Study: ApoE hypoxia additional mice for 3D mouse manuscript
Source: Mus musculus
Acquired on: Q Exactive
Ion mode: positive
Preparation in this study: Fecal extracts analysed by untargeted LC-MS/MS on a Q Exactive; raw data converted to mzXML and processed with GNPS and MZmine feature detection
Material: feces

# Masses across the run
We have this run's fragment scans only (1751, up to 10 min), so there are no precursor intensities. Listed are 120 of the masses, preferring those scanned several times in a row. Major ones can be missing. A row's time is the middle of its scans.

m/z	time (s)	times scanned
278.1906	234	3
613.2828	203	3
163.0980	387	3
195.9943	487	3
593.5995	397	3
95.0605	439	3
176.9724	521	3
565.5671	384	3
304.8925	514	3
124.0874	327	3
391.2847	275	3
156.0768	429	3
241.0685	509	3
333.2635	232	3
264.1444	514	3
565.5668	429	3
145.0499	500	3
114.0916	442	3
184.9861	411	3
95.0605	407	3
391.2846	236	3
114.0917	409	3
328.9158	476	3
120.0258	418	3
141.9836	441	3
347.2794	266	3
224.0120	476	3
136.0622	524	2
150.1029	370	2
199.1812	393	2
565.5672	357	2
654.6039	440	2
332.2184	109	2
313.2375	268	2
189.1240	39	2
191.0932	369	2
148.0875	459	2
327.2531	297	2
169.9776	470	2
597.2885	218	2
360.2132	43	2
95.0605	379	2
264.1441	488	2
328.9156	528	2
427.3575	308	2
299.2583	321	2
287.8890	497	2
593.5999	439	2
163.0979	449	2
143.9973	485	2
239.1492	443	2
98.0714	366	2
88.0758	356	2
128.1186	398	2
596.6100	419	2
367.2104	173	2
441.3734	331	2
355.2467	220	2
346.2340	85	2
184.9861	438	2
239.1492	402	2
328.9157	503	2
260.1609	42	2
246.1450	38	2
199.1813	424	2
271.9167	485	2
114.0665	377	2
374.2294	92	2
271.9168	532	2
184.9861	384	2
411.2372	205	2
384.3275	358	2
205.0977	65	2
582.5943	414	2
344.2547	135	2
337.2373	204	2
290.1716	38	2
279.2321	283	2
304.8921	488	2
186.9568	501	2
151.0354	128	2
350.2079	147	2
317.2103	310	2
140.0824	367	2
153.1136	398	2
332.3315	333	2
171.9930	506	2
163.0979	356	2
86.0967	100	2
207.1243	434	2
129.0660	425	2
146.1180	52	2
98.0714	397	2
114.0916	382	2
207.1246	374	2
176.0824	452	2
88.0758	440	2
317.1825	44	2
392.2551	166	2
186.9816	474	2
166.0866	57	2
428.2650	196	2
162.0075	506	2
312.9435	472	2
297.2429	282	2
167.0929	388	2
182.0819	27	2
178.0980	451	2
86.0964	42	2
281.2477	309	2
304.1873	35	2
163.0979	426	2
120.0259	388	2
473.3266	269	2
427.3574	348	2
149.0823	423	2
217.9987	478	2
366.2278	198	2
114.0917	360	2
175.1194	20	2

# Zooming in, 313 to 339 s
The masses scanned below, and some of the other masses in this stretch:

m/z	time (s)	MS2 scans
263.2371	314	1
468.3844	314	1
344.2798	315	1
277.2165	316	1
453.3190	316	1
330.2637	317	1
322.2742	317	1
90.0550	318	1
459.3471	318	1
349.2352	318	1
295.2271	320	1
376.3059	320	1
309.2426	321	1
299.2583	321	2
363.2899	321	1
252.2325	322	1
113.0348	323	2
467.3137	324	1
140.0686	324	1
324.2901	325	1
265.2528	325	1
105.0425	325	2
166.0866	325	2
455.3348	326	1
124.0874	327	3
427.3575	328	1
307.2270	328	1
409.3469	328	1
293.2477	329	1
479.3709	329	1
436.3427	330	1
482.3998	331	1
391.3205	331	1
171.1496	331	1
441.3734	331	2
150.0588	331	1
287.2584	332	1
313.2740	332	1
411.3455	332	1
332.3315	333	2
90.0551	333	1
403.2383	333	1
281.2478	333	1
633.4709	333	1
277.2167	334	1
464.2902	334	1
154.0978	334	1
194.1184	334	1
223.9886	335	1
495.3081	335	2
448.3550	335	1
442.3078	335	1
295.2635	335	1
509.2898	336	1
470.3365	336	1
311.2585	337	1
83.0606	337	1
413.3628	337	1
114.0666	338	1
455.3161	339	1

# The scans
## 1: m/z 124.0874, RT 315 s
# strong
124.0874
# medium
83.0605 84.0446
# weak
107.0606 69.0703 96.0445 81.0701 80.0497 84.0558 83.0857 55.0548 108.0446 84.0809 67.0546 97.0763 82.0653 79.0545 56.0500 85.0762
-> The ion is C6H10N3+. Class: Diazines.

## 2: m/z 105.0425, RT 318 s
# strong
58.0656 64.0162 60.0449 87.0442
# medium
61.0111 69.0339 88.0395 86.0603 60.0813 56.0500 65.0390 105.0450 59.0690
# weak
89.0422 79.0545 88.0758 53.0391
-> The ion is C4H6N2Na+. Another ion of the same compound would help confirm this. Much of the strong signal is not assigned to this ion.

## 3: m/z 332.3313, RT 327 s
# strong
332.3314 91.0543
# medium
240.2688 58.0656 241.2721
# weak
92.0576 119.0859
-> The ion is C23H42N+. Class: Benzene and substituted derivatives.

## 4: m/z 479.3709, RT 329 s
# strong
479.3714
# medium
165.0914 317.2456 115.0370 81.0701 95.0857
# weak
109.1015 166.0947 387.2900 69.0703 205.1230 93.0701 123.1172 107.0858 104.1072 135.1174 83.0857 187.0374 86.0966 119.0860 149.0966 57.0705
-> Small ions: 109.1015 C8H13+, 95.0857 C7H11+, 93.0701 C7H9+, 81.0701 C6H9+, 69.0703 C5H9+.

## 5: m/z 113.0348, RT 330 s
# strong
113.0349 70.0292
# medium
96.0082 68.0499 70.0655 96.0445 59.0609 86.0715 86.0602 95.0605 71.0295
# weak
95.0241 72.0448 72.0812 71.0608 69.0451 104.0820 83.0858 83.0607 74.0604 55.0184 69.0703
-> Ion C4H5N2O2+, likely [M+H]+ of C4H4N2O2; structure open.

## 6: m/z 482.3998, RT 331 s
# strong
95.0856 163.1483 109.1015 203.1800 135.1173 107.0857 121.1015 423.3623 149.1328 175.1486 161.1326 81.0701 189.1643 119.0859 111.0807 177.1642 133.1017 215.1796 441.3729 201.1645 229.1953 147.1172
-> Ion formula probably C32H52NO2+. Another ion of the same compound would help confirm this.

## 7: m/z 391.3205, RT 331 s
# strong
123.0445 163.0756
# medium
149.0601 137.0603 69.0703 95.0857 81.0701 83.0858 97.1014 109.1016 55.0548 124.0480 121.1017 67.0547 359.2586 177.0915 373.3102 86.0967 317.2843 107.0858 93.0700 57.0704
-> Ion C25H43O3+, likely [M+H]+ of C25H42O3; structure open.

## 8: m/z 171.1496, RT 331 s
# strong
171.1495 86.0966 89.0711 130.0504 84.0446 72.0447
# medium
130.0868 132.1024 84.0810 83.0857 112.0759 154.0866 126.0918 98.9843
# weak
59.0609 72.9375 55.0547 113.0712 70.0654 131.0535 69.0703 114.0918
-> Ion C9H19N2O+, likely [M+H]+ of C9H18N2O; structure open.
Structure candidates for C9H18N2O [M+H]+, most likely first: 3-Cyclohexyl-1,1-dimethylurea, CN(C)C(=O)NC1CCCCC1: 43%; not listed: 57%

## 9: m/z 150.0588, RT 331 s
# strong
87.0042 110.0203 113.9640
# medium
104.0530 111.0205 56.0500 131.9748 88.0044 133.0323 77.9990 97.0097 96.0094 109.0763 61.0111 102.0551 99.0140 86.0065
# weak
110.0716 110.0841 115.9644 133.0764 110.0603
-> The ion is C5H12NO2S+. Much of the strong signal is not assigned to this ion.

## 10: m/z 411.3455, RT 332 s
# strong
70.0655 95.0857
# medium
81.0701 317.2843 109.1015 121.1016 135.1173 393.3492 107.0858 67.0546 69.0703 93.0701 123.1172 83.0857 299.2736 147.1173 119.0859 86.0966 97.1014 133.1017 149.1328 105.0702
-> Small ions: 121.1016 C9H13+, 109.1015 C8H13+, 95.0857 C7H11+, 81.0701 C6H9+, 70.0655 C4H8N+. Possible markers: 70.0655 (proline immonium).

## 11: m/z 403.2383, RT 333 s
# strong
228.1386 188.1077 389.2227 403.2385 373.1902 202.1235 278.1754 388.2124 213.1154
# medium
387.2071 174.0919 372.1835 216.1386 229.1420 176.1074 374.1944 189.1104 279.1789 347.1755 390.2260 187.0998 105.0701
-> Tentative formulas, best first: C26H31N2O2+ 0.74. Neutral losses: C4H8 to 347.1755. Small ions: 105.0701 C8H9+.

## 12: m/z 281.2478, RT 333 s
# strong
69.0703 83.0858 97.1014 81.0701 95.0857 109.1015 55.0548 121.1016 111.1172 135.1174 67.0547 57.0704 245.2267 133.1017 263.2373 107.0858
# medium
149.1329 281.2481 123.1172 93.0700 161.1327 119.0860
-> The ion is C18H33O2+. Class: Fatty Acyls.

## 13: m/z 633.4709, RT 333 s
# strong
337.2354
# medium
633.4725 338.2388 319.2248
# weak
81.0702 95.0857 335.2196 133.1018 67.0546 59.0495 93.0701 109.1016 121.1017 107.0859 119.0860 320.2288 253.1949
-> Ion formula probably C36H66NaO7+.
Structure candidates for C36H66O7 [M+Na]+, most likely first: CCCCCC=CCC(O)C(O)CCCCCCCC(=O)OC(CCCCCCCC(=O)O)C(O)CC=CCCCCC (in silico): 6%; CCCCCC=CCC(O)C(O)CCCCCCCC(=O)OC(CC=CCCCCC)C(O)CCCCCCCC(=O)O (in silico): 3%; CCCCCCC(O)CC=CCCCCCCC(O)C(=O)OC(CCCCCCC=CCC(O)CCCCCC)C(=O)O (in silico): 3%; not listed: 88%

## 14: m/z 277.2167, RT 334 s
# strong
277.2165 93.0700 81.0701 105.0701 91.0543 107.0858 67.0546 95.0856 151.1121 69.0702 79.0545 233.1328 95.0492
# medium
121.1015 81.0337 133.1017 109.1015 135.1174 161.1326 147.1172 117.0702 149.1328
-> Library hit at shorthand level: FA 18:3;O | C18H30O3 | [M+H-H2O]+. The places of the oxygens and of any double bond are not determined. (fatty acid)

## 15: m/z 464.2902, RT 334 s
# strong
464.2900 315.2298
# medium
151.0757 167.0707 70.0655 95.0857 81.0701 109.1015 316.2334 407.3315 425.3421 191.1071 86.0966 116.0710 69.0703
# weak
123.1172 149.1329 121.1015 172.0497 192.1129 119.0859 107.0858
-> Small ions: 109.1015 C8H13+, 95.0857 C7H11+, 86.0966 C5H12N+, 81.0701 C6H9+, 70.0655 C4H8N+. Possible markers: 86.0966 (leucine or isoleucine immonium), 70.0655 (proline immonium).

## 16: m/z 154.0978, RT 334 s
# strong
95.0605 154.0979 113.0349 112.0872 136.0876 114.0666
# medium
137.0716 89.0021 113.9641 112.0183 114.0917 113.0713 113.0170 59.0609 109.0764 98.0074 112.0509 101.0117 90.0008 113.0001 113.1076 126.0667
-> Tentatively N-Acetylhistamine, CC(=O)NCCc1c[nH]cn1 or a related isomer (C7H11N3O, [M+H]+).
Structure candidates for C7H11N3O [M+H]+, most likely first: N-Acetylhistamine, CC(=O)NCCc1c[nH]cn1: 46%; not listed: 54%

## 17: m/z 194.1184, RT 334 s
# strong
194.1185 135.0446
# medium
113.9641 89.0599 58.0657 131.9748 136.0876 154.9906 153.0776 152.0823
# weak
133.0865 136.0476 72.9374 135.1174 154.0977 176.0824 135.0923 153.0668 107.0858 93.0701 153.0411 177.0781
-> Ion formula probably C11H16NO2+.

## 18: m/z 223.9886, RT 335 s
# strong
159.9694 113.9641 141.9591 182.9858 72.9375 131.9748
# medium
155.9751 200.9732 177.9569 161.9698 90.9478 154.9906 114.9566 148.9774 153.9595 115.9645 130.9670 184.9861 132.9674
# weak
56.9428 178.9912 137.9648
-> Likely inorganic or metal-containing ion.

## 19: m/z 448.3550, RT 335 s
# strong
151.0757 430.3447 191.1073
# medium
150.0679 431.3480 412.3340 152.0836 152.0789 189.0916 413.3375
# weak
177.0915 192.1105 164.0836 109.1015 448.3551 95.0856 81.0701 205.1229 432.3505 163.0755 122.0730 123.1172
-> Tentative formulas, best first: C24H51NO4P+ 0.28; C26H46N3O3+ 0.14. Neutral losses: H2O to 430.3447, 2 H2O to 412.3340.

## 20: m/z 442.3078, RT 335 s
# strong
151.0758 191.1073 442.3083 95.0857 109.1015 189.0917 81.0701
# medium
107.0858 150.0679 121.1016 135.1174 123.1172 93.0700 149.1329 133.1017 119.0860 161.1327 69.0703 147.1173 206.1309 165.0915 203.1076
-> Tentative formulas, best first: C26H40N3O3+ 0.70. The first would be C26H39N3O3 as [M+H]+. Small ions: 151.0758 C9H11O2+, 109.1015 C8H13+, 107.0858 C8H11+, 95.0857 C7H11+, 81.0701 C6H9+.

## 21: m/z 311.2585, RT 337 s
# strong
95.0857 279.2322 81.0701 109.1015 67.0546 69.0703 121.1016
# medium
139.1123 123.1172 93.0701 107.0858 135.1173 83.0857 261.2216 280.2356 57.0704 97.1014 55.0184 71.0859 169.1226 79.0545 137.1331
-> The ion is C19H35O3+. Class: Fatty Acyls.

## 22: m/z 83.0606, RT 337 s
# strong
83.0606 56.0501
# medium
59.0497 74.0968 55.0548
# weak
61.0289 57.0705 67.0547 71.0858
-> The ion is C4H7N2+. Class: Azoles. May be an in-source fragment.

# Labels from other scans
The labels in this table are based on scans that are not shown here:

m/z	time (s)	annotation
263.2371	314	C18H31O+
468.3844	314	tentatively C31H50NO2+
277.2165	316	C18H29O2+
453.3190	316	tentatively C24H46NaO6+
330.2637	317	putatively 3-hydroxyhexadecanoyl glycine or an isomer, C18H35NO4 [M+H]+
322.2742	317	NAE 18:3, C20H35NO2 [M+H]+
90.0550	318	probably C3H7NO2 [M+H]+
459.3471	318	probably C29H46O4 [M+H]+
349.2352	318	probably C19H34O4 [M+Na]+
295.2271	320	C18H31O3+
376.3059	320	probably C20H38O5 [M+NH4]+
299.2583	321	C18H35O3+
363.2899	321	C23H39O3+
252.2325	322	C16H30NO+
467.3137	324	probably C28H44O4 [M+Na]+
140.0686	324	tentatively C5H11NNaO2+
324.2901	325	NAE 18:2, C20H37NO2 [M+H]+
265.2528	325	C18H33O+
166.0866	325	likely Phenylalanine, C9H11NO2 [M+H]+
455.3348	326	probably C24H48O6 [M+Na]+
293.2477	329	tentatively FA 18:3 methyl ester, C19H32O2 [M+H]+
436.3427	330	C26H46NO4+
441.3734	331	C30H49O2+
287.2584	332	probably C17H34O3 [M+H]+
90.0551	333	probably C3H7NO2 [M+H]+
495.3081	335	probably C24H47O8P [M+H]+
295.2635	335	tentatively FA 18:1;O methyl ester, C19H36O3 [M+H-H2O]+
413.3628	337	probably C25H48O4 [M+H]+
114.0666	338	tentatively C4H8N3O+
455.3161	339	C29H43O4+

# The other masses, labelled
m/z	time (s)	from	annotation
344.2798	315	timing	probably [M+NH4]+ of the molecule that gives 349.2352 (C19H34O4)
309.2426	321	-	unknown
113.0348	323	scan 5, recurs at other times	probably C4H4N2O2 [M+H]+ (perhaps background, or a peak's tail)
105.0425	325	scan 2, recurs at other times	probably C4H6N2Na+ (the spectrum may be mixed) (perhaps background, or a peak's tail)
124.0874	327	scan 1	C6H10N3+
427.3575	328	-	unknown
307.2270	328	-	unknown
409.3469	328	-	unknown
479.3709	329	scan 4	unknown
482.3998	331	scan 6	tentatively C32H52NO2+
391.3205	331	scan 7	probably C25H42O3 [M+H]+
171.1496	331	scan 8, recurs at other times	probably C9H18N2O [M+H]+ (perhaps background, or a peak's tail)
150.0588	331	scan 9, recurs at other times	probably C5H12NO2S+ (the spectrum may be mixed) (perhaps background, or a peak's tail)
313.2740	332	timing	probably [M+H]+ of the molecule that gives 295.2635 (tentatively FA 18:1;O methyl ester)
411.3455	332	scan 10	unknown
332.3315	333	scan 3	C23H42N+
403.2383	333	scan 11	unknown
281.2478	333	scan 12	C18H33O2+
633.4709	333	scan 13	tentatively C36H66NaO7+
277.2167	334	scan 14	putatively FA 18:3;O, C18H30O3 [M+H-H2O]+
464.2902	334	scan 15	unknown
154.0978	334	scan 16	tentatively N-Acetylhistamine or an isomer, C7H11N3O [M+H]+
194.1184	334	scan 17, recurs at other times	tentatively C11H16NO2+ (perhaps background, or a peak's tail)
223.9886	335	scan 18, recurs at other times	probably an inorganic or metal-containing ion (perhaps background, or a peak's tail)
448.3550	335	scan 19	unknown
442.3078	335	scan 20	unknown
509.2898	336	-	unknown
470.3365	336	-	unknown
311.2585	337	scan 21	C19H35O3+
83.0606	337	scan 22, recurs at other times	C4H7N2+ (perhaps background, or a peak's tail)

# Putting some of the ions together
- At 318 s, 2 masses probably come from one molecule, C19H34O4: 349.2352 [M+Na]+ and 344.2798 [M+NH4]+.
- At 335 s, 2 masses probably come from one molecule, tentatively FA 18:1;O methyl ester (C19H36O3): 295.2635 [M+H-H2O]+ and 313.2740 [M+H]+.